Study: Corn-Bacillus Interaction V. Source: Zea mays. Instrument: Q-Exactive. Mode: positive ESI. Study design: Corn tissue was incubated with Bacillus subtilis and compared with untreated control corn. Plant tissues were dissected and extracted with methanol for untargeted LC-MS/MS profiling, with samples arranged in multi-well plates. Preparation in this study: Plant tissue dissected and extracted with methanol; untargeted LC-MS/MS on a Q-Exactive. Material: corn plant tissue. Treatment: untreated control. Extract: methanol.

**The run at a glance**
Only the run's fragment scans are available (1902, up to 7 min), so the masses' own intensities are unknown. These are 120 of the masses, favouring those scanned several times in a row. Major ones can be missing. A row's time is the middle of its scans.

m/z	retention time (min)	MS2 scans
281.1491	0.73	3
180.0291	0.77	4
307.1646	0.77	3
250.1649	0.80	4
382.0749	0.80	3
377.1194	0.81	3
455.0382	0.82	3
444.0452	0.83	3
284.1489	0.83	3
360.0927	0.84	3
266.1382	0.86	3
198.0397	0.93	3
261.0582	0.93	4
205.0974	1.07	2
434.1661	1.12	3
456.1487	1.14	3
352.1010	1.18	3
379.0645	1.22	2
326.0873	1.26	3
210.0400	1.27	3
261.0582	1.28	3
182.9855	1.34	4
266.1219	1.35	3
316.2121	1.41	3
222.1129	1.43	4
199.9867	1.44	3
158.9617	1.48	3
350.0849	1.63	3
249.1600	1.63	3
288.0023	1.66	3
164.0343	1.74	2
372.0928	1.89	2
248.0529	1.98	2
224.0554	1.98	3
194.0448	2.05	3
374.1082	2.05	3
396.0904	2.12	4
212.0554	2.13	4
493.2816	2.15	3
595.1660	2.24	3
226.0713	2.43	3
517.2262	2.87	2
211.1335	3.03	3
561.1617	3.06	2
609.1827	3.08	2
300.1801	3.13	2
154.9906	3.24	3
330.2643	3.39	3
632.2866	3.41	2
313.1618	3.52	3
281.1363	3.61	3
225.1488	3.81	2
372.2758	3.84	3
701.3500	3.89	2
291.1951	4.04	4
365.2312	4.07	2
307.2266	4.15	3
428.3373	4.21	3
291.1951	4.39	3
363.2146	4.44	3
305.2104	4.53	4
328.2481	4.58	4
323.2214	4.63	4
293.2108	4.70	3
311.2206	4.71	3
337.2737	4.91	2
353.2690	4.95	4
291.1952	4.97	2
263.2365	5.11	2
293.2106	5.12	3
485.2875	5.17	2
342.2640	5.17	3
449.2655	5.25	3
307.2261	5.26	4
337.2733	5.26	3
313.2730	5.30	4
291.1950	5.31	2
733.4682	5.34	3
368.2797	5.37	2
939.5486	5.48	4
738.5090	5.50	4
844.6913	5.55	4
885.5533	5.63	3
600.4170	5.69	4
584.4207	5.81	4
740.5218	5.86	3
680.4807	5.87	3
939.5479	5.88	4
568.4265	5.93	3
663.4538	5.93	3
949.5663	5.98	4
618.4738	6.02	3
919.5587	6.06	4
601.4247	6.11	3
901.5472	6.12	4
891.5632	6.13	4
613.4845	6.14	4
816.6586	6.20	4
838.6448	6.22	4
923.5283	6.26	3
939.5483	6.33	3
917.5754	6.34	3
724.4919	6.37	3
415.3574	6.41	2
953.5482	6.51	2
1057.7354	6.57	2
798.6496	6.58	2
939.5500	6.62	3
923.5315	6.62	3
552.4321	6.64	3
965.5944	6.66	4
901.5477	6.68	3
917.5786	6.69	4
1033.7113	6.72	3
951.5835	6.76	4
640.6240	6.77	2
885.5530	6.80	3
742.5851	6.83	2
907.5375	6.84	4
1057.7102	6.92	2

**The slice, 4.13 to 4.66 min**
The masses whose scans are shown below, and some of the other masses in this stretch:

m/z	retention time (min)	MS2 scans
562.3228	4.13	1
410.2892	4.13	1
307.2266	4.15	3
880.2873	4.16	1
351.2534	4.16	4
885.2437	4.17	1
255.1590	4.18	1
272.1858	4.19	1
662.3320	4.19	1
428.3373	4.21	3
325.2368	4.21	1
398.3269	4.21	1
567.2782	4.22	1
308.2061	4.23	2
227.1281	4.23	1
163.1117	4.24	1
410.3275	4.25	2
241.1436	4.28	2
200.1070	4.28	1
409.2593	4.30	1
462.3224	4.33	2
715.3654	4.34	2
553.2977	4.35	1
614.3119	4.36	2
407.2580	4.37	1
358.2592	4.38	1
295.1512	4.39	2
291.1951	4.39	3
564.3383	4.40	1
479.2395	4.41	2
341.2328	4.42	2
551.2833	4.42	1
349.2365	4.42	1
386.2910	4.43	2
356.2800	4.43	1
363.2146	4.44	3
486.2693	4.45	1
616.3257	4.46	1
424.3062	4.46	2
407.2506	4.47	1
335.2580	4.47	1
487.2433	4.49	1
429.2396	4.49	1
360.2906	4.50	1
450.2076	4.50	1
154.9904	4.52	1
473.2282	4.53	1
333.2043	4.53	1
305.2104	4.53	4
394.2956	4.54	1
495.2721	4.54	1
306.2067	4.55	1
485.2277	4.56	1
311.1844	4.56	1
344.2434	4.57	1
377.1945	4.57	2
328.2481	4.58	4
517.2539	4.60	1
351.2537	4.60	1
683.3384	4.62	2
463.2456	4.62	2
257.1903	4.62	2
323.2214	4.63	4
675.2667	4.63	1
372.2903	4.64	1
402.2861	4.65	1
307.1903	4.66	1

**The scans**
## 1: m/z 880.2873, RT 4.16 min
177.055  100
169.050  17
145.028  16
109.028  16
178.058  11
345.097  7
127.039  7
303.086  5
Tentatively COc1cc(C=CC(=O)OCC2OC(COC(C)=O)(OC3OC(COC(C)=O)C(O)C(OC(C)=O)C3OC(C)=O)C(OC(=O)C=Cc3ccc(O)c(OC)c3)C2O)ccc1O or a related isomer (C40H46O21, [M+NH4]+). Estimated probability 0.53. Class: Carboxylic acids and derivatives.
Assigned peaks: 345.097 = C18H17O7+ | 303.086 = C16H15O6+ | 177.055 = C10H9O3+ | 169.050 = C8H9O4+ | 145.028 = C9H5O2+ | 127.039 = C6H7O3+ | 109.028 = C6H5O2+

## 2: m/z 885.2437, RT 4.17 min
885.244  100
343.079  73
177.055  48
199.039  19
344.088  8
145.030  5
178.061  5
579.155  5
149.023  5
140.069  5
Elutes with scan 1, and the two masses fit one molecule, C40H46O21, as [M+NH4]+ there and [M+Na]+ here. Tentatively COc1cc(C=CC(=O)OCC2OC(COC(C)=O)(OC3OC(COC(C)=O)C(O)C(OC(C)=O)C3OC(C)=O)C(OC(=O)C=Cc3ccc(O)c(OC)c3)C2O)ccc1O or a related isomer (C40H46O21, [M+Na]+). Estimated probability 0.53. Class: Carboxylic acids and derivatives.
Assigned peaks: 885.244 = C40H46NaO21+ (precursor) | 343.079 = C16H16NaO7+ | 199.039 = C12H7O3+ | 177.055 = C10H9O3+ | 149.023 = C8H5O3+

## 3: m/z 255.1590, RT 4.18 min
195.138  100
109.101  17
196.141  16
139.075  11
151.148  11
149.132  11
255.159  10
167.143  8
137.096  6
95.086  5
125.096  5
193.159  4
Likely formula C14H22O4 ([M+H]+, ion C14H23O4+). Estimated probability 0.90.
Assigned peaks: 255.159 = C14H23O4+ (precursor) | 195.138 = C12H19O2+ | 193.159 = C13H21O+ | 167.143 = C11H19O+ | 151.148 = C11H19+ | 149.132 = C11H17+ | 139.075 = C8H11O2+ | 137.096 = C9H13O+ | 125.096 = C8H13O+ | 109.101 = C8H13+ | 95.086 = C7H11+

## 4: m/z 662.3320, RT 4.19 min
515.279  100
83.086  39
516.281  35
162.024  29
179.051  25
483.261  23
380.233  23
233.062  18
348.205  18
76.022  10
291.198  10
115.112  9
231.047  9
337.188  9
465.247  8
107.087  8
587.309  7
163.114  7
Ion formula probably C30H52N3O11S+. This scan alone may not settle the call. Estimated probability 0.76.
Assigned peaks: 515.279 = C25H43N2O7S+ | 348.205 = C19H28N2O4+• | 233.062 = C4H13N2O9+ | 179.051 = C8H9N3S+• | 163.114 = C8H19OS+ | 162.024 = C8H6N2S+• | 115.112 = C7H15O+ | 107.087 = C8H11+ | 83.086 = C6H11+ | 76.022 = C2H6NS+

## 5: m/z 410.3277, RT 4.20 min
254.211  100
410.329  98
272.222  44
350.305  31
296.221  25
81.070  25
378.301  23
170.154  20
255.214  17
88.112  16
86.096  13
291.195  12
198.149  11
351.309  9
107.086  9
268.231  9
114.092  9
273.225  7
Ion formula probably C24H44NO4+. This scan alone may not settle the call. Estimated probability 0.74.
Assigned peaks: 410.329 = C24H44NO4+ (precursor) | 378.301 = C23H40NO3+ | 350.305 = C22H40NO2+ | 296.221 = C17H30NO3+ | 272.222 = C15H30NO3+ | 254.211 = C15H28NO2+ | 198.149 = C11H20NO2+ | 170.154 = C10H20NO+ | 114.092 = C6H12NO+ | 107.086 = C8H11+ | 88.112 = C5H14N+ | 86.096 = C5H12N+ | 81.070 = C6H9+

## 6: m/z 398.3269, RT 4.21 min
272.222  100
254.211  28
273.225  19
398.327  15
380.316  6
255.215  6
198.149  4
Ion formula probably C23H44NO4+. Estimated probability 0.86.
Assigned peaks: 398.327 = C23H44NO4+ (precursor) | 380.316 = C23H42NO3+ | 272.222 = C15H30NO3+ | 254.211 = C15H28NO2+ | 198.149 = C11H20NO2+

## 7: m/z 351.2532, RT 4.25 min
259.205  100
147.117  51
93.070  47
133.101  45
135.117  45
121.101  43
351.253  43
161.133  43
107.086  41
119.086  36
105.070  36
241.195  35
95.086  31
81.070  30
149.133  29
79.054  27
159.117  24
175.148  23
The ion is C21H35O4+. Estimated probability 1.00.
Assigned peaks: 351.253 = C21H35O4+ (precursor) | 259.205 = C18H27O+ | 241.195 = C18H25+ | 175.148 = C13H19+ | 161.133 = C12H17+ | 159.117 = C12H15+ | 149.133 = C11H17+ | 147.117 = C11H15+ | 135.117 = C10H15+ | 133.101 = C10H13+ | 119.086 = C9H11+ | 107.086 = C8H11+ | 105.070 = C8H9+ | 95.086 = C7H11+ | 93.070 = C7H9+ | 81.070 = C6H9+ | 79.054 = C6H7+

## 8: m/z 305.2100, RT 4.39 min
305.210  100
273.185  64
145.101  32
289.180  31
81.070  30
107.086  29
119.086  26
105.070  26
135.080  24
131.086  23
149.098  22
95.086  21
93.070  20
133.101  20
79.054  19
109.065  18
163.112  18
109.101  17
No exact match. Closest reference: FA 18:4;O ([M+H-H2O]+ 275.2006), shifted by +30.0106 (+CH2O). That gives C19H29O3+. The link is tentative.
Assigned peaks: 305.210 = C19H29O3+ (precursor) | 163.112 = C11H15O+ | 145.101 = C11H13+ | 135.080 = C9H11O+ | 133.101 = C10H13+ | 131.086 = C10H11+ | 119.086 = C9H11+ | 109.101 = C8H13+ | 109.065 = C7H9O+ | 107.086 = C8H11+ | 105.070 = C8H9+ | 95.086 = C7H11+ | 93.070 = C7H9+ | 81.070 = C6H9+ | 79.054 = C6H7+

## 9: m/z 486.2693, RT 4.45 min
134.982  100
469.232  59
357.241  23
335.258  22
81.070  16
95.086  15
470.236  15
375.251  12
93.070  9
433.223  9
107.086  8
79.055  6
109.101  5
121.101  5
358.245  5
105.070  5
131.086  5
Ion formula probably C24H40NO9+. This scan alone may not settle the call.

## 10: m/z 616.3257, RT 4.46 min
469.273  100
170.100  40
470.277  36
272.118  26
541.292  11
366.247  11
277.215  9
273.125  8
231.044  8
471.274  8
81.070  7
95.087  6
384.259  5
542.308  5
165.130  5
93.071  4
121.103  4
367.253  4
Neutral losses: C2H5NO2 to 541.292. Small ions: 81.070 C6H9+.

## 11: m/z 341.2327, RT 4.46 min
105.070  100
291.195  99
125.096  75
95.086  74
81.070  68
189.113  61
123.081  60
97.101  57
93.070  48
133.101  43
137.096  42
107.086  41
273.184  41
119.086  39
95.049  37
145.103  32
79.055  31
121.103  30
Tentative formulas, best first: C19H33O5+, score 0.79. If C19H33O5+: fragments: 291.195 C18H27O3+, 273.184 C18H25O2+, 189.113 C9H17O4+, 137.096 C9H13O+, 133.101 C10H13+, 125.096 C8H13O+, 123.081 C8H11O+, 119.086 C9H11+, 107.086 C8H11+, 105.070 C8H9+, 97.101 C7H13+, 95.086 C7H11+, 95.049 C6H7O+, 93.070 C7H9+, 81.070 C6H9+, 79.055 C6H7+.

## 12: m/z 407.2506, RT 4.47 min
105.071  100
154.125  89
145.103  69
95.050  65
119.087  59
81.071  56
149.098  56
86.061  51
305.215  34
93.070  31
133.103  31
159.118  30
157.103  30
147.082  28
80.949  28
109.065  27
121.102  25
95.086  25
Small ions: 109.065 C7H9O+, 95.086 C7H11+, 95.050 C6H7O+, 93.070 C7H9+, 86.061 C4H8NO+, 81.071 C6H9+.

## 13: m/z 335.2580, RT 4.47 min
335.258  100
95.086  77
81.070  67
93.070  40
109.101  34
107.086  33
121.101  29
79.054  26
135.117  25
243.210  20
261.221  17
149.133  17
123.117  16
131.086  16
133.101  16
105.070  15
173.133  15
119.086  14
A weak lead: MG 18:3, C21H36O4, [M+H-H2O]+. Estimated probability 0.69.
Assigned peaks: 335.258 = C21H35O3+ (precursor) | 261.221 = C18H29O+ | 243.210 = C18H27+ | 173.133 = C13H17+ | 149.133 = C11H17+ | 135.117 = C10H15+ | 133.101 = C10H13+ | 131.086 = C10H11+ | 123.117 = C9H15+ | 119.086 = C9H11+ | 109.101 = C8H13+ | 107.086 = C8H11+ | 105.070 = C8H9+ | 95.086 = C7H11+ | 93.070 = C7H9+ | 81.070 = C6H9+ | 79.054 = C6H7+

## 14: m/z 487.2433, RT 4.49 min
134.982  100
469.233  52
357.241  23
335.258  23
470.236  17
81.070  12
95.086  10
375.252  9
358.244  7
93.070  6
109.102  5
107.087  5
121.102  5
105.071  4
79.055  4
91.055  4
Ion formula probably C22H41NaO8P+. Estimated probability 0.59.
Assigned peaks: 469.233 = C22H39NaO7P+ | 375.252 = C21H36NaO4+ | 335.258 = C21H35O3+ | 134.982 = CH5NaO4P+ | 105.071 = C8H9+ | 95.086 = C7H11+ | 93.070 = C7H9+ | 91.055 = C7H7+ | 81.070 = C6H9+ | 79.055 = C6H7+

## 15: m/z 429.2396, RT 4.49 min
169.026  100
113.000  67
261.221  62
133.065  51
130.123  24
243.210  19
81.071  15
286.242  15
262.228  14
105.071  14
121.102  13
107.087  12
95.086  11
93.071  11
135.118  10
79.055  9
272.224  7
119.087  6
Ion formula probably C27H34NaO3+. Another ion of the same compound would help confirm this. Estimated probability 0.61.
Assigned peaks: 261.221 = C18H29O+ | 243.210 = C18H27+ | 169.026 = C9H6NaO2+ | 133.065 = C9H9O+ | 119.087 = C9H11+ | 95.086 = C7H11+ | 93.071 = C7H9+ | 81.071 = C6H9+ | 79.055 = C6H7+

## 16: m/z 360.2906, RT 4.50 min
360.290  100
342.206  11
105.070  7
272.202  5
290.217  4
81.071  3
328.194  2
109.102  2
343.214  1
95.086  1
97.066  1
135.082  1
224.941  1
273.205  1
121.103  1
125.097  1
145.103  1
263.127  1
Small ions: 125.097 C8H13O+, 105.070 C8H9+, 97.066 C6H9O+, 95.086 C7H11+, 81.071 C6H9+.

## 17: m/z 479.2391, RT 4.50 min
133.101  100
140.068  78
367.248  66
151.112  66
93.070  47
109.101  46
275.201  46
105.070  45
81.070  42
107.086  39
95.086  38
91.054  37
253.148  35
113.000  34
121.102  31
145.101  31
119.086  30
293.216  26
Small ions: 145.101 C11H13+, 133.101 C10H13+, 119.086 C9H11+, 109.101 C8H13+, 107.086 C8H11+, 105.070 C8H9+, 95.086 C7H11+, 93.070 C7H9+, 91.054 C7H7+, 81.070 C6H9+.

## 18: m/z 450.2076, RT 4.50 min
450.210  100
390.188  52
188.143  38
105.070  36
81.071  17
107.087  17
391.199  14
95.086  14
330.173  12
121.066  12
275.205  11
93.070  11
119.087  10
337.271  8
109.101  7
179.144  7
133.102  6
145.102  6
Small ions: 109.101 C8H13+, 105.070 C8H9+, 95.086 C7H11+, 93.070 C7H9+, 81.071 C6H9+.

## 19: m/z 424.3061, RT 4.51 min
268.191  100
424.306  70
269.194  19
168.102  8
Tentative formulas, best first: C24H42NO5+, score 0.74. If C24H42NO5+: fragment formulas: 268.191 C15H26NO3+, 168.102 C9H14NO2+.

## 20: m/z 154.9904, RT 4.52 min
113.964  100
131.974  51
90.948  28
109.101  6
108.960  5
Probably not a sample metabolite as such: iron adduct ion, FeC4H7N2O+. Estimated probability 0.92.

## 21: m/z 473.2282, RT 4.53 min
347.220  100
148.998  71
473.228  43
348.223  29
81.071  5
Ion formula probably C21H39NaO8P+. Estimated probability 0.51.
Candidates for C21H39O8P [M+Na]+, with the chance of each: 10% CCC=CCCCCCCCC(=O)OC(COC(=O)CCC)COP(=O)(O)OCC | 90% other
Assigned peaks: 473.228 = C21H39NaO8P+ (precursor) | 347.220 = C19H32NaO4+ | 148.998 = C2H7NaO4P+ | 81.071 = C6H9+

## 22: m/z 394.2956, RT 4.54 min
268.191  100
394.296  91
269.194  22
Ion formula probably C23H40NO4+. This scan alone may not settle the call. Estimated probability 0.81.
Assigned peaks: 394.296 = C23H40NO4+ (precursor) | 268.191 = C15H26NO3+

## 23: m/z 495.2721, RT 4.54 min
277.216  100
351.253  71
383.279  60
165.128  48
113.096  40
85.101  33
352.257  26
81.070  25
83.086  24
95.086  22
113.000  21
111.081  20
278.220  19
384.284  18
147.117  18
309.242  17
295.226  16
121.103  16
Small ions: 165.128 C11H17O+, 147.117 C11H15+, 95.086 C7H11+, 85.101 C6H13+, 83.086 C6H11+, 81.070 C6H9+.

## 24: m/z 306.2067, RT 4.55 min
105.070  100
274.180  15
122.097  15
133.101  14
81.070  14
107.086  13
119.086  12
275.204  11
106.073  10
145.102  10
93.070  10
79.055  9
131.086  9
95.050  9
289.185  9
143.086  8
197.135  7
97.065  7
Likely formula C18H27NO3 ([M+H]+, ion C18H28NO3+). Estimated probability 0.99.
Candidates for C18H27NO3 [M+H]+, with the chance of each: 13% 10-oxo-10-(2-phenylethylamino)decanoic acid, O=C(O)CCCCCCCCC(=O)NCCc1ccccc1 (in silico) | 87% other
Assigned peaks: 274.180 = C17H24NO2+ | 145.102 = C11H13+ | 143.086 = C11H11+ | 133.101 = C10H13+ | 131.086 = C10H11+ | 122.097 = C8H12N+ | 119.086 = C9H11+ | 107.086 = C8H11+ | 105.070 = C8H9+ | 97.065 = C6H9O+ | 93.070 = C7H9+ | 81.070 = C6H9+ | 79.055 = C6H7+

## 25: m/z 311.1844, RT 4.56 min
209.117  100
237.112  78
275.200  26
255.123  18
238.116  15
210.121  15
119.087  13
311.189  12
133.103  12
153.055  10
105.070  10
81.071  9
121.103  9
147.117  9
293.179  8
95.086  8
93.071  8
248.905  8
Likely formula C17H26O5 ([M+H]+, ion C17H27O5+). Estimated probability 0.85.
Assigned peaks: 311.189 = C17H27O5+ (precursor) | 255.123 = C13H19O5+ | 237.112 = C13H17O4+ | 209.117 = C12H17O3+ | 153.055 = C8H9O3+ | 147.117 = C11H15+ | 105.070 = C8H9+ | 95.086 = C7H11+

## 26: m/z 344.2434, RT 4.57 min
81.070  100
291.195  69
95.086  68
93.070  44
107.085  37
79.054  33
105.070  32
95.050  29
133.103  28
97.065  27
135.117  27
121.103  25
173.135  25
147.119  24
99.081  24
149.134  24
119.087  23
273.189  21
Likely formula C18H30O5 ([M+NH4]+, ion C18H34NO5+). Estimated probability 0.88.
Assigned peaks: 291.195 = C18H27O3+ | 135.117 = C10H15+ | 107.085 = C8H11+ | 105.070 = C8H9+ | 99.081 = C6H11O+ | 97.065 = C6H9O+ | 95.086 = C7H11+ | 95.050 = C6H7O+ | 93.070 = C7H9+ | 81.070 = C6H9+ | 79.054 = C6H7+

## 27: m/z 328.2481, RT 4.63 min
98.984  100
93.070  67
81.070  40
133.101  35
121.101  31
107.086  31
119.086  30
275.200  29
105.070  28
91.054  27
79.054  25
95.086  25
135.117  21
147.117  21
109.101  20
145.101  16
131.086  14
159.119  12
Likely formula C18H30O4 ([M+NH4]+, ion C18H34NO4+). Estimated probability 0.94.
Assigned peaks: 275.200 = C18H27O2+ | 147.117 = C11H15+ | 145.101 = C11H13+ | 135.117 = C10H15+ | 133.101 = C10H13+ | 131.086 = C10H11+ | 119.086 = C9H11+ | 109.101 = C8H13+ | 107.086 = C8H11+ | 105.070 = C8H9+ | 95.086 = C7H11+ | 93.070 = C7H9+ | 91.054 = C7H7+ | 81.070 = C6H9+ | 79.054 = C6H7+

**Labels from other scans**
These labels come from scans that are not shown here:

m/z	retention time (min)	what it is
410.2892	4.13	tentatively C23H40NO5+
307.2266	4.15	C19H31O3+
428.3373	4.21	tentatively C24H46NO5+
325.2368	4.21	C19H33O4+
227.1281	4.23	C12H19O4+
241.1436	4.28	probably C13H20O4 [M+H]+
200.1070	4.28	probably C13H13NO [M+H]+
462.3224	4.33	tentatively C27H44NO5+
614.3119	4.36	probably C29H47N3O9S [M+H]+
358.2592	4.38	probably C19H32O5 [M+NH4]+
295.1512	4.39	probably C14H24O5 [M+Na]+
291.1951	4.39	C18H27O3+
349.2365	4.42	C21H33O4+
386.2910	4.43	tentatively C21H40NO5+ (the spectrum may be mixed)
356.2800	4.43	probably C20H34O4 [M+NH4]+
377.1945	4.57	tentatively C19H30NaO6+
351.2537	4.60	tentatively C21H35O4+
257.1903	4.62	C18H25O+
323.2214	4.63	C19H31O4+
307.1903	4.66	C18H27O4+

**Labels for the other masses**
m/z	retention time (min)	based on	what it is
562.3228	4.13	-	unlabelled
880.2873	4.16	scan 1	tentatively COc1cc(C=CC(=O)OCC2OC(COC(C)=O)(OC3OC(COC(C)=O)C(O)C(OC(C)=O)C3OC(C)=O)C(OC(=O)C=Cc3ccc(O)c(OC)c3)C2O)ccc1O or an isomer, C40H46O21 [M+NH4]+
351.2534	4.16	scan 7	C21H35O4+
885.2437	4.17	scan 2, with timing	probably [M+Na]+ of the molecule that gives 880.2873 (C40H46O21)
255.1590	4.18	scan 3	probably C14H22O4 [M+H]+
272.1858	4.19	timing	probably [M+NH4]+ of the molecule that gives 255.1590 (C14H22O4)
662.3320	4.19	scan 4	tentatively C30H52N3O11S+
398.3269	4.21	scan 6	tentatively C23H44NO4+
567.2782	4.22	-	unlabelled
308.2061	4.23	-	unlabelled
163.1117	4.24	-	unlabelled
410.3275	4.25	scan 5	tentatively C24H44NO4+
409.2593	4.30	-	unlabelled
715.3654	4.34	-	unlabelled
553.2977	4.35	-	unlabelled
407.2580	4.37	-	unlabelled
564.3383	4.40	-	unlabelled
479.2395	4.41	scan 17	unlabelled
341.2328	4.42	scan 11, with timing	probably [M+H]+ of the molecule that gives 358.2592 (C19H32O5)
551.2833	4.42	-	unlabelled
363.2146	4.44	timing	probably [M+Na]+ of the molecule that gives 358.2592 (C19H32O5)
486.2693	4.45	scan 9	tentatively C24H40NO9+
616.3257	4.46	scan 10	unlabelled
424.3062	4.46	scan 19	unlabelled
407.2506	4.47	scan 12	unlabelled
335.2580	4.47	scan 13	tentatively MG 18:3, C21H36O4 [M+H-H2O]+
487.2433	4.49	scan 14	tentatively C22H41NaO8P+
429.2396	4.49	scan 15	tentatively C27H34NaO3+
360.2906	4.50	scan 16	unlabelled
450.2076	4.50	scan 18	unlabelled
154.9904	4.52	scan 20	probably an iron adduct ion
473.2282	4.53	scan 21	tentatively C21H39NaO8P+
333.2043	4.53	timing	probably [M+Na]+ of the molecule that gives 328.2481 (C18H30O4)
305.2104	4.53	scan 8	C19H29O3+
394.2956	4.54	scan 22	tentatively C23H40NO4+
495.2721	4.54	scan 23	unlabelled
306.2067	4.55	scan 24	probably C18H27NO3 [M+H]+
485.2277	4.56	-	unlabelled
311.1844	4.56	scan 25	probably C17H26O5 [M+H]+
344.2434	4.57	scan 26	probably C18H30O5 [M+NH4]+
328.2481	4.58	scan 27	probably C18H30O4 [M+NH4]+
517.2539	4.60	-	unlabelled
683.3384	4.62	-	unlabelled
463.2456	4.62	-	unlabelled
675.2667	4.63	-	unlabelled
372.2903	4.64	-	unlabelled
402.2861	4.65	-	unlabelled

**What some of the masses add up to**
- At 4.16 min, 2 masses probably come from one molecule, tentatively COc1cc(C=CC(=O)OCC2OC(COC(C)=O)(OC3OC(COC(C)=O)C(O)C(OC(C)=O)C3OC(C)=O)C(OC(=O)C=Cc3ccc(O)c(OC)c3)C2O)ccc1O or an isomer (C40H46O21): 880.2873 [M+NH4]+ and 885.2437 [M+Na]+.
- At 4.18 min, 2 masses probably come from one molecule, C14H22O4: 255.1590 [M+H]+ and 272.1858 [M+NH4]+.
- At 4.38 min, 3 masses probably come from one molecule, C19H32O5: 358.2592 [M+NH4]+, 341.2328 [M+H]+ and 363.2146 [M+Na]+.
- At 4.58 min, 2 masses probably come from one molecule, C18H30O4: 328.2481 [M+NH4]+ and 333.2043 [M+Na]+.